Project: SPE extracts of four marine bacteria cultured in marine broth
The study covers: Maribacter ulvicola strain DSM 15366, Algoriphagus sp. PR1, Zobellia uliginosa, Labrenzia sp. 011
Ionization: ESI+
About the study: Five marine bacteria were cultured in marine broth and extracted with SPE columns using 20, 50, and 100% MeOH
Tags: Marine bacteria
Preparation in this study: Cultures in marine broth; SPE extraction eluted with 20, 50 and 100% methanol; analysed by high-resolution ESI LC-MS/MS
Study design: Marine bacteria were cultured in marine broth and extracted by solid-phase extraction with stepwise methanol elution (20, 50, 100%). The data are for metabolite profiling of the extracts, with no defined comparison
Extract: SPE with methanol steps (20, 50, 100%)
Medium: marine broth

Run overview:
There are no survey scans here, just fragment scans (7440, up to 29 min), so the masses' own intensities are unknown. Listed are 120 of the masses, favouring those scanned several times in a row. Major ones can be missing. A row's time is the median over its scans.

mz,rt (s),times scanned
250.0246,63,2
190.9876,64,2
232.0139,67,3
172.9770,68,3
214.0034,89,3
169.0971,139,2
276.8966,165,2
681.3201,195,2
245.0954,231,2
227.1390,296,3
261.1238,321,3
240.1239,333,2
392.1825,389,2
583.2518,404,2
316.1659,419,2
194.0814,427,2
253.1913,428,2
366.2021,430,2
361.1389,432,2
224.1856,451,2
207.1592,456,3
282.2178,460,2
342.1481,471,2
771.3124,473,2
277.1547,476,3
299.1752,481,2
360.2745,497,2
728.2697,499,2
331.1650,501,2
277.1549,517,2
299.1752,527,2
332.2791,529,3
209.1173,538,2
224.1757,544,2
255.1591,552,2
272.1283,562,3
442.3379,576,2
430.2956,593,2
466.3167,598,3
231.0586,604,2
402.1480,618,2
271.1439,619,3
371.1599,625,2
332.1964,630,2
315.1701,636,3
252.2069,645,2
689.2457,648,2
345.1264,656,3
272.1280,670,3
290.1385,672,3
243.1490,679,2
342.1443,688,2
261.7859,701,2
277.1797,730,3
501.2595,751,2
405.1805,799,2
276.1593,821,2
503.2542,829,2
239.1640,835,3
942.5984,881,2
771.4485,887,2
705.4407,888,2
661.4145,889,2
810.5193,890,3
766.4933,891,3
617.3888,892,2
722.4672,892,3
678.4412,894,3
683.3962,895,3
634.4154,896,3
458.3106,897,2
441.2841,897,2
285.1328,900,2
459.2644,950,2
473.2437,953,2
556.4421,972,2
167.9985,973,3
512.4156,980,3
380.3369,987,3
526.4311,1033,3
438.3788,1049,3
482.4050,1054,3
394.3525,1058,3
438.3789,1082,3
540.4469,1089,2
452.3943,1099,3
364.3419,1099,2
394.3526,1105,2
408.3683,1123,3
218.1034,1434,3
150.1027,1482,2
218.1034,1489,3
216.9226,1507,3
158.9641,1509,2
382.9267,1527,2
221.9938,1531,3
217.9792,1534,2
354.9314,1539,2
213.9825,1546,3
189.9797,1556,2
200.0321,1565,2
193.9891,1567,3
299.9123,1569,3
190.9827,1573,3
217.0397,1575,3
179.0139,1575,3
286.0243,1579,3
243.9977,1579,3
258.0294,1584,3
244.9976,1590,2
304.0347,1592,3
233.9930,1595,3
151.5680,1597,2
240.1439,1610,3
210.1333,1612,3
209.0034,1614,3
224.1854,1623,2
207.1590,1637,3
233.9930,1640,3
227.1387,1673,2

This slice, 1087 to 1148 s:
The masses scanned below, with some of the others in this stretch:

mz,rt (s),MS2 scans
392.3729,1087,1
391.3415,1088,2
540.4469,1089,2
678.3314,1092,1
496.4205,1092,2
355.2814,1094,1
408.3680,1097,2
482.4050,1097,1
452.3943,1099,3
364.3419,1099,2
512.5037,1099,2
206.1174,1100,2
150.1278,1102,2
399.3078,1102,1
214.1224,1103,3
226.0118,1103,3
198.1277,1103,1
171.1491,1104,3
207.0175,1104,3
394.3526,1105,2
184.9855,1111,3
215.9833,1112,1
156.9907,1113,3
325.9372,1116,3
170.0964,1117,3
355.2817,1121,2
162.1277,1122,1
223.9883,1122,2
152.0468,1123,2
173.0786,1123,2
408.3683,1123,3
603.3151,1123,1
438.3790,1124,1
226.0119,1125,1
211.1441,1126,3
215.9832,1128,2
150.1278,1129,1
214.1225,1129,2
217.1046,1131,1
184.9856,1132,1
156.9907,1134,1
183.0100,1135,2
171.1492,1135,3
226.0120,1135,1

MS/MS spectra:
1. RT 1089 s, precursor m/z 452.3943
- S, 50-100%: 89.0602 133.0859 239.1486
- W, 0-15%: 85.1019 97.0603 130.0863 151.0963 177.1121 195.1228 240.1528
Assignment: [M+NH4]+ of C24H50O6; probably CCCCCCCCCCCCCCOCCOCCOCCOCCOCCO or a near isomer. Confidence 0.74. Class: Organooxygen compounds.
Assigned peaks: 151.0963 = C6H15O4+ | 195.1228 = C8H19O5+ | 239.1486 = C10H23O6+

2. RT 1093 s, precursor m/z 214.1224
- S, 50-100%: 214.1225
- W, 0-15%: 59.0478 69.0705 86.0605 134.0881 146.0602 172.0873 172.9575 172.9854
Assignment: Ion formula C14H16NO+; adduct and structure open. Confidence 1.00.
Assigned peaks: 69.0705 = C5H9+ (C9H7NO lost) | 86.0605 = C4H8NO+ (C10H8 lost) | 146.0602 = C9H8NO+ (C5H8 lost) | 172.0873 = C12H12O+• | 214.1225 = precursor

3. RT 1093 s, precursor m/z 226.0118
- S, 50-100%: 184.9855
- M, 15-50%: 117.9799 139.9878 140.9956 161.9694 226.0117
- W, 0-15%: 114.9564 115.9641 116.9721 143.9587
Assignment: Likely inorganic or metal-containing ion. Confidence 0.80.

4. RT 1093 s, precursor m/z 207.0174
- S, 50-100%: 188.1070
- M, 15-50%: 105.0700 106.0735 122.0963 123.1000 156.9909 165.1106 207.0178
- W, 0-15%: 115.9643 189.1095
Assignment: Not annotated.

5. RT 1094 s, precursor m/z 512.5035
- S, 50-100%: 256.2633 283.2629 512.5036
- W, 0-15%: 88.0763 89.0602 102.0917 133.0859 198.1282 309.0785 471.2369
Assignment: Ion formula C32H66NO3+; adduct and structure open. Confidence 0.99.
Assigned peaks: 88.0763 = C4H10NO+ | 102.0917 = C5H12NO+ | 256.2633 = C16H34NO+ | 283.2629 = C18H35O2+ | 512.5036 = precursor

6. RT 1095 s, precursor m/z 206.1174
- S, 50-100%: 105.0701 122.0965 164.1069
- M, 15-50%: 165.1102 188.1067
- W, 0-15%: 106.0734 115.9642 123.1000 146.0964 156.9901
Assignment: Ion C12H16NO2+, likely [M+H]+ of C12H15NO2; structure open. Confidence 0.99.
Assigned peaks: 105.0701 = C8H9+ (C4H7NO2 lost) | 122.0965 = C8H12N+ (C4H4O2 lost) | 146.0964 = C10H12N+ (C2H4O2 lost) | 164.1069 = C10H14NO+ (C2H2O lost) | 188.1067 = C12H14NO+ (H2O lost)

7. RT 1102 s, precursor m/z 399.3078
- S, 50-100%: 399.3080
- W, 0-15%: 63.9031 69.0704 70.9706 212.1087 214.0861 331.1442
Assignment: Ion formula C21H44NaO5+; adduct and structure open. This ion alone may not settle the call.

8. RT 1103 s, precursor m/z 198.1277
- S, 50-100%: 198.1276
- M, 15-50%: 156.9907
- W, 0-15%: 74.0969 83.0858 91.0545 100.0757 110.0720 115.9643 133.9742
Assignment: Best ion formula, uncertain: C14H16N+. The call may need more than this one scan.

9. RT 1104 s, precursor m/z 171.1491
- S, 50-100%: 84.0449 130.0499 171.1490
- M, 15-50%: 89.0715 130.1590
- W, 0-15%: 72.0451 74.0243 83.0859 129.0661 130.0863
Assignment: Best ion formula, uncertain: C9H19N2O+.

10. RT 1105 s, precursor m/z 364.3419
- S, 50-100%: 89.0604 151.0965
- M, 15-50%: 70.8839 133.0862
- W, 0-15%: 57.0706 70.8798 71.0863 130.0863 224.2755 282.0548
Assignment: Ion C20H46NO4+, likely [M+NH4]+ of C20H42O4; structure open. Confidence 0.76.
Assigned peaks: 57.0706 = C4H9+ | 71.0863 = C5H11+ | 151.0965 = C6H15O4+
Chance of each structure for C20H42O4 [M+NH4]+: 2-[2-(2-tetradecoxyethoxy)ethoxy]ethanol, CCCCCCCCCCCCCCOCCOCCOCCO (51%) | 2-[2-(2-tetradecan-2-yloxyethoxy)ethoxy]ethanol, CCCCCCCCCCCCC(C)OCCOCCOCCO (5%) | not listed (44%)

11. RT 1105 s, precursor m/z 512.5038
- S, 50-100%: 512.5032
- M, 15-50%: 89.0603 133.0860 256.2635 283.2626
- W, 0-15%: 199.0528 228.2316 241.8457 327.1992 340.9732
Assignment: Best ion formula, uncertain: C32H66NO3+. Confidence 0.62.
Assigned peaks: 228.2316 = C14H30NO+ | 256.2635 = C16H34NO+ | 283.2626 = C18H35O2+ | 512.5032 = precursor

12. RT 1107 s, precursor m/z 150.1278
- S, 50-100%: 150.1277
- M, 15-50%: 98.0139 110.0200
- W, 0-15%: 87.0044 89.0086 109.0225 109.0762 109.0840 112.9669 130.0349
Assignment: Best ion formula, uncertain: C10H16N+. The call may need more than this one scan.

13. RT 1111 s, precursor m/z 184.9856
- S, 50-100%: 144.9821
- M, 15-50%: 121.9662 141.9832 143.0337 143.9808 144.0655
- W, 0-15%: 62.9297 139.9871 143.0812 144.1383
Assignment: Unknown.

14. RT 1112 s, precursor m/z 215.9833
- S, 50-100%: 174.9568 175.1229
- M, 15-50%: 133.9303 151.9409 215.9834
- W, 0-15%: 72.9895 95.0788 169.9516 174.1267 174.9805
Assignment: Likely inorganic or metal-containing ion. Confidence 0.80.

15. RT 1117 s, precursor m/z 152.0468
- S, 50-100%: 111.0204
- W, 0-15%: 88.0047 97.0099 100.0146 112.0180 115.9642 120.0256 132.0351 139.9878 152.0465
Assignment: Candidate ion formulas, none certain: C4H11NO3P+ 0.27.

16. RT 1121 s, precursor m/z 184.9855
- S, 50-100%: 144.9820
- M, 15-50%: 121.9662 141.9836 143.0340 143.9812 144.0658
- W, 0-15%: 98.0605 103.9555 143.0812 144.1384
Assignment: Likely inorganic or metal-containing ion. A better scan would help confirm this. Confidence 0.78.

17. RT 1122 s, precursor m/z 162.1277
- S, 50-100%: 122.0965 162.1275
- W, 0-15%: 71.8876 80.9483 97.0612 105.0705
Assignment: Ion C11H16N+, likely [M+H]+ of C11H15N; structure open. Confidence 0.89.
Assigned peaks: 122.0965 = C8H12N+ (C3H4 lost) | 162.1275 = precursor
Chance of each structure for C11H15N [M+H]+: 5-methyl-N-[(Z)-prop-1-enyl]cyclohepta-2,4-dien-1-imine, CC=CN=C1C=CC=C(C)CC1 (10%) | C=NC1=C(C=CC)CCCC1=C (5%) | not listed (85%)

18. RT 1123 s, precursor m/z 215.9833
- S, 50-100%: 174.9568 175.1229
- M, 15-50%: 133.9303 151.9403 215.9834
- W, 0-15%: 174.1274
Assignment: Likely inorganic or metal-containing ion. Confidence 0.80.

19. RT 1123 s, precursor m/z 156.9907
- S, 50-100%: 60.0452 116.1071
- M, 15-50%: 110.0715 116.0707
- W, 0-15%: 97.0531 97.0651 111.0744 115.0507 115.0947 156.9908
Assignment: Unknown.

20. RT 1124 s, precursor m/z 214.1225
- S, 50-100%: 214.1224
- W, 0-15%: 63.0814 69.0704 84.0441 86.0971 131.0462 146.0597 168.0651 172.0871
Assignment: Best ion formula, uncertain: C14H16NO+.

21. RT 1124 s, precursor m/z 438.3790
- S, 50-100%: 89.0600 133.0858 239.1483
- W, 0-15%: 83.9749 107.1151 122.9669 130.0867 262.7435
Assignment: Ion C23H52NO6+, likely [M+NH4]+ of C23H48O6; structure open. Confidence 0.87. Class: Organooxygen compounds.
Assigned peaks: 239.1483 = C10H23O6+ (C13H29N lost)
Chance of each structure for C23H48O6 [M+NH4]+: 2-[2-[2-[2-(2-tridecoxyethoxy)ethoxy]ethoxy]ethoxy]ethanol, CCCCCCCCCCCCCOCCOCCOCCOCCOCCO (20%) | CCCCCCCCCCCC(C)OCCOCCOCCOCCOCCO (in silico) (11%) | not listed (69%)

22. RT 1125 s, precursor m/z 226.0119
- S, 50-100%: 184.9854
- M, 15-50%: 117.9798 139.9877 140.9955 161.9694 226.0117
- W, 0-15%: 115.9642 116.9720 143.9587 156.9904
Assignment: Likely inorganic or metal-containing ion. Confidence 0.80.

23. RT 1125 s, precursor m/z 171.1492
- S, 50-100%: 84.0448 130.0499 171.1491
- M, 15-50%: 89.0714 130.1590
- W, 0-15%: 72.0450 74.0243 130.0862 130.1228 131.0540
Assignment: Best ion formula, uncertain: C9H19N2O+.

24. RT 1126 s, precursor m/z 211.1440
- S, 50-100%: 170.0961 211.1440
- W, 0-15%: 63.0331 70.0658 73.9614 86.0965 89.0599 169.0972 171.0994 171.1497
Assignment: Ion formula C11H19N2O2+; adduct and structure open. Much of the strong signal is not assigned to this ion.

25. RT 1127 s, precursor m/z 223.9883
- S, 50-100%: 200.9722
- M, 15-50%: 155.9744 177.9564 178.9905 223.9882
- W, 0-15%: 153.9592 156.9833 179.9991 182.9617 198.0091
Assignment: Likely inorganic or metal-containing ion. Confidence 0.80.

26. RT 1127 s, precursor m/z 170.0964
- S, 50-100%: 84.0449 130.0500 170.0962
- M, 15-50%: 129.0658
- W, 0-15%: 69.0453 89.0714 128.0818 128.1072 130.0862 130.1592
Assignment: Best ion formula, uncertain: C12H12N+. Much of the strong signal is not assigned to this ion.

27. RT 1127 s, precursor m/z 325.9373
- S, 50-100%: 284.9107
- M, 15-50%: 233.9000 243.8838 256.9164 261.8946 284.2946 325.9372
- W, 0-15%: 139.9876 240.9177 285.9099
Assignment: Likely inorganic or metal-containing ion. Confidence 0.80.

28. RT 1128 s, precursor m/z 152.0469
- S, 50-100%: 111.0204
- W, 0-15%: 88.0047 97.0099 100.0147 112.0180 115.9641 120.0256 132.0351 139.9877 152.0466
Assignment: Candidate ion formulas, none certain: C4H11NO3P+ 0.28.

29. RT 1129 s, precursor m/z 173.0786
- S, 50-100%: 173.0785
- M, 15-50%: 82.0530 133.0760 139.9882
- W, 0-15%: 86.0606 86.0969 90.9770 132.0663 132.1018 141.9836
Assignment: Small ions: 132.0663 C5H10NO3+.

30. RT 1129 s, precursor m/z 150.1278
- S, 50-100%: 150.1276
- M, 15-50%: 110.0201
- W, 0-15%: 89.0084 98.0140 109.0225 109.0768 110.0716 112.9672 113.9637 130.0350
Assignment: Best ion formula, uncertain: C10H16N+. The call may need more than this one scan.

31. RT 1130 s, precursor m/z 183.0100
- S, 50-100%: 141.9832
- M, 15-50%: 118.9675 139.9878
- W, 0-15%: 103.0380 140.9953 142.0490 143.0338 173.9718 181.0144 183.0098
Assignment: Likely inorganic or metal-containing ion. Confidence 0.80.

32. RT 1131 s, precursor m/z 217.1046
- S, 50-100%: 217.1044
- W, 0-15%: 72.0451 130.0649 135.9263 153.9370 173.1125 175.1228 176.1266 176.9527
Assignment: Unassigned.

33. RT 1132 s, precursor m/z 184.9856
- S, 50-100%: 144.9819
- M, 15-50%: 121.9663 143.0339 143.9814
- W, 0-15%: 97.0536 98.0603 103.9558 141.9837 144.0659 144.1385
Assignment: Likely inorganic or metal-containing ion. Confidence 0.80.

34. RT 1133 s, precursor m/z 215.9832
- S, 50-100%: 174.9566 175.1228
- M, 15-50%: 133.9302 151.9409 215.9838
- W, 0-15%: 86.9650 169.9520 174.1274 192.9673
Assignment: Likely inorganic or metal-containing ion. Confidence 0.80.

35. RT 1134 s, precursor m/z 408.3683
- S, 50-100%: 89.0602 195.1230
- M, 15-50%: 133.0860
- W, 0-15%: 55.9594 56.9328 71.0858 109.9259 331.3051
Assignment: Ion C22H50NO5+, likely [M+NH4]+ of C22H46O5; structure open. Confidence 0.83. Class: Organooxygen compounds.
Assigned peaks: 71.0858 = C5H11+ | 195.1230 = C8H19O5+
Chance of each structure for C22H46O5 [M+NH4]+: 2-[2-[2-(2-tetradecoxyethoxy)ethoxy]ethoxy]ethanol, CCCCCCCCCCCCCCOCCOCCOCCOCCO (30%) | CCCCCCCCCCCCC(C)OCCOCCOCCOCCO (in silico) (3%) | not listed (67%)

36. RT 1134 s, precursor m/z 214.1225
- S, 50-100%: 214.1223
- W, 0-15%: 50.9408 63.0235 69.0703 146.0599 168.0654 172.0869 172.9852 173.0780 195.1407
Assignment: Ion formula C14H16NO+; adduct and structure open.

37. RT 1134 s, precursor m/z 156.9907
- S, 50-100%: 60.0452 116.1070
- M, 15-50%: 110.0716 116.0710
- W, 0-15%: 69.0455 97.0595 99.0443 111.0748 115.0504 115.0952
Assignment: Not annotated.

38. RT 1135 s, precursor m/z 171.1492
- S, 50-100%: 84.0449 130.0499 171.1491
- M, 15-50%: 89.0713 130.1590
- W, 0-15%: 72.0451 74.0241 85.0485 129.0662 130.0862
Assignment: Best ion formula, uncertain: C9H19N2O+.

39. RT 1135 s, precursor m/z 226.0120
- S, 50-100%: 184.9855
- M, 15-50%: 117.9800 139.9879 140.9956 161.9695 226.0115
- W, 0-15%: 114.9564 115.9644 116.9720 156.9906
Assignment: Likely inorganic or metal-containing ion. Confidence 0.80.

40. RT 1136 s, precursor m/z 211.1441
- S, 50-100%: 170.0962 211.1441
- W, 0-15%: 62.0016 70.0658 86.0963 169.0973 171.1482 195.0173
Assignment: Ion formula C11H19N2O2+; adduct and structure open. Much of the strong signal is not assigned to this ion.

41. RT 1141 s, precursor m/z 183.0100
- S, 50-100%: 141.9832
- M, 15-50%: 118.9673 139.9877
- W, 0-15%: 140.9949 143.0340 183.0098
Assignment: Likely inorganic or metal-containing ion. Confidence 0.80.

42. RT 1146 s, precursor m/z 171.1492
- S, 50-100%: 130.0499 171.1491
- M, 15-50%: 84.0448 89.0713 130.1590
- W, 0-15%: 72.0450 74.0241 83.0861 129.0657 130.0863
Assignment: Best ion formula, uncertain: C9H19N2O+.

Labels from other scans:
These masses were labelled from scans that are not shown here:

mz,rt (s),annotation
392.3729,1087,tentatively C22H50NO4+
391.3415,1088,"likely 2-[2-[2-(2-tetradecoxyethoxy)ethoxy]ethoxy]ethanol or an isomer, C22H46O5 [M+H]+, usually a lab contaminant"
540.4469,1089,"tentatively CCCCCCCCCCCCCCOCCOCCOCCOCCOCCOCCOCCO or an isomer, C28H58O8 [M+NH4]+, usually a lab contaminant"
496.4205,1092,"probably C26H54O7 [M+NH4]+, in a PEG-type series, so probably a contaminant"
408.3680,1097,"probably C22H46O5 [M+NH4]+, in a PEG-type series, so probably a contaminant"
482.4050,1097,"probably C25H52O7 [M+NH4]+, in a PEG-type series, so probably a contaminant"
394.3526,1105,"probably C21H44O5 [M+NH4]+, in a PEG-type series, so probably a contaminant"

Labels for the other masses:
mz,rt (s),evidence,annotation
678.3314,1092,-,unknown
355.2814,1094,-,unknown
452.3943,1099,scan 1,"likely CCCCCCCCCCCCCCOCCOCCOCCOCCOCCO or an isomer, C24H50O6 [M+NH4]+, usually a lab contaminant"
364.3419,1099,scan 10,"probably C20H42O4 [M+NH4]+, in a PEG-type series, so probably a contaminant"
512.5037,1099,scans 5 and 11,C32H66NO3+
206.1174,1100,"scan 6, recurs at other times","probably C12H15NO2 [M+H]+ (perhaps background, or a peak's tail)"
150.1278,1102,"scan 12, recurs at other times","tentatively C10H16N+ (perhaps background, or a peak's tail)"
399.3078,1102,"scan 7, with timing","probably [M+Na]+ of the molecule that gives 394.3526 (C21H44O5), in a PEG-type series, so probably a contaminant"
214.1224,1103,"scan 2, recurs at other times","C14H16NO+ (perhaps background, or a peak's tail)"
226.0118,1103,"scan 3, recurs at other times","probably an inorganic or metal-containing ion (perhaps background, or a peak's tail)"
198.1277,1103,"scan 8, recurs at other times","tentatively C14H16N+ (perhaps background, or a peak's tail)"
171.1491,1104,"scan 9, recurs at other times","tentatively C9H19N2O+ (perhaps background, or a peak's tail)"
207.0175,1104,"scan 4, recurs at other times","unknown (perhaps background, or a peak's tail)"
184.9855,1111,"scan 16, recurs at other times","probably an inorganic or metal-containing ion (perhaps background, or a peak's tail)"
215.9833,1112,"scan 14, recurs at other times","probably an inorganic or metal-containing ion (perhaps background, or a peak's tail)"
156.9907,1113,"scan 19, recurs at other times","unknown (perhaps background, or a peak's tail)"
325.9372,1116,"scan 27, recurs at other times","probably an inorganic or metal-containing ion (perhaps background, or a peak's tail)"
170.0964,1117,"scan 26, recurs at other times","tentatively C12H12N+ (the spectrum may be mixed) (perhaps background, or a peak's tail)"
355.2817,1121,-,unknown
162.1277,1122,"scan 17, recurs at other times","probably C11H15N [M+H]+ (perhaps background, or a peak's tail)"
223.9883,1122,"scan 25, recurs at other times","probably an inorganic or metal-containing ion (perhaps background, or a peak's tail)"
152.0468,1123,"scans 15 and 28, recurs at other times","unknown (perhaps background, or a peak's tail)"
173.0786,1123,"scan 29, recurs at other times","unknown (perhaps background, or a peak's tail)"
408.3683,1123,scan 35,"probably C22H46O5 [M+NH4]+, in a PEG-type series, so probably a contaminant"
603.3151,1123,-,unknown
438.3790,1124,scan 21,probably C23H48O6 [M+NH4]+
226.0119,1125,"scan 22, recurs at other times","probably an inorganic or metal-containing ion (perhaps background, or a peak's tail)"
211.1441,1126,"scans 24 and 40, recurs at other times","probably C11H19N2O2+ (the spectrum may be mixed) (perhaps background, or a peak's tail)"
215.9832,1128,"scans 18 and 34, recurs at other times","probably an inorganic or metal-containing ion (perhaps background, or a peak's tail)"
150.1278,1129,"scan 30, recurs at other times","tentatively C10H16N+ (perhaps background, or a peak's tail)"
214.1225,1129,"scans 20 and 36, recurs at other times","tentatively C14H16NO+ (perhaps background, or a peak's tail)"
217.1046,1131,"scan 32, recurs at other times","unknown (perhaps background, or a peak's tail)"
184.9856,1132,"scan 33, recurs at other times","probably an inorganic or metal-containing ion (perhaps background, or a peak's tail)"
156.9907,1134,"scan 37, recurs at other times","unknown (perhaps background, or a peak's tail)"
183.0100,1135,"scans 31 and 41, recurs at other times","probably an inorganic or metal-containing ion (perhaps background, or a peak's tail)"
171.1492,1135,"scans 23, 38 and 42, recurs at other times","tentatively C9H19N2O+ (perhaps background, or a peak's tail)"
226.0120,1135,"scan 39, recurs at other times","probably an inorganic or metal-containing ion (perhaps background, or a peak's tail)"

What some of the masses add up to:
- At 1105 s, 2 masses probably come from one molecule, C21H44O5, in a PEG-type series, so probably a contaminant: 394.3526 [M+NH4]+ and 399.3078 [M+Na]+.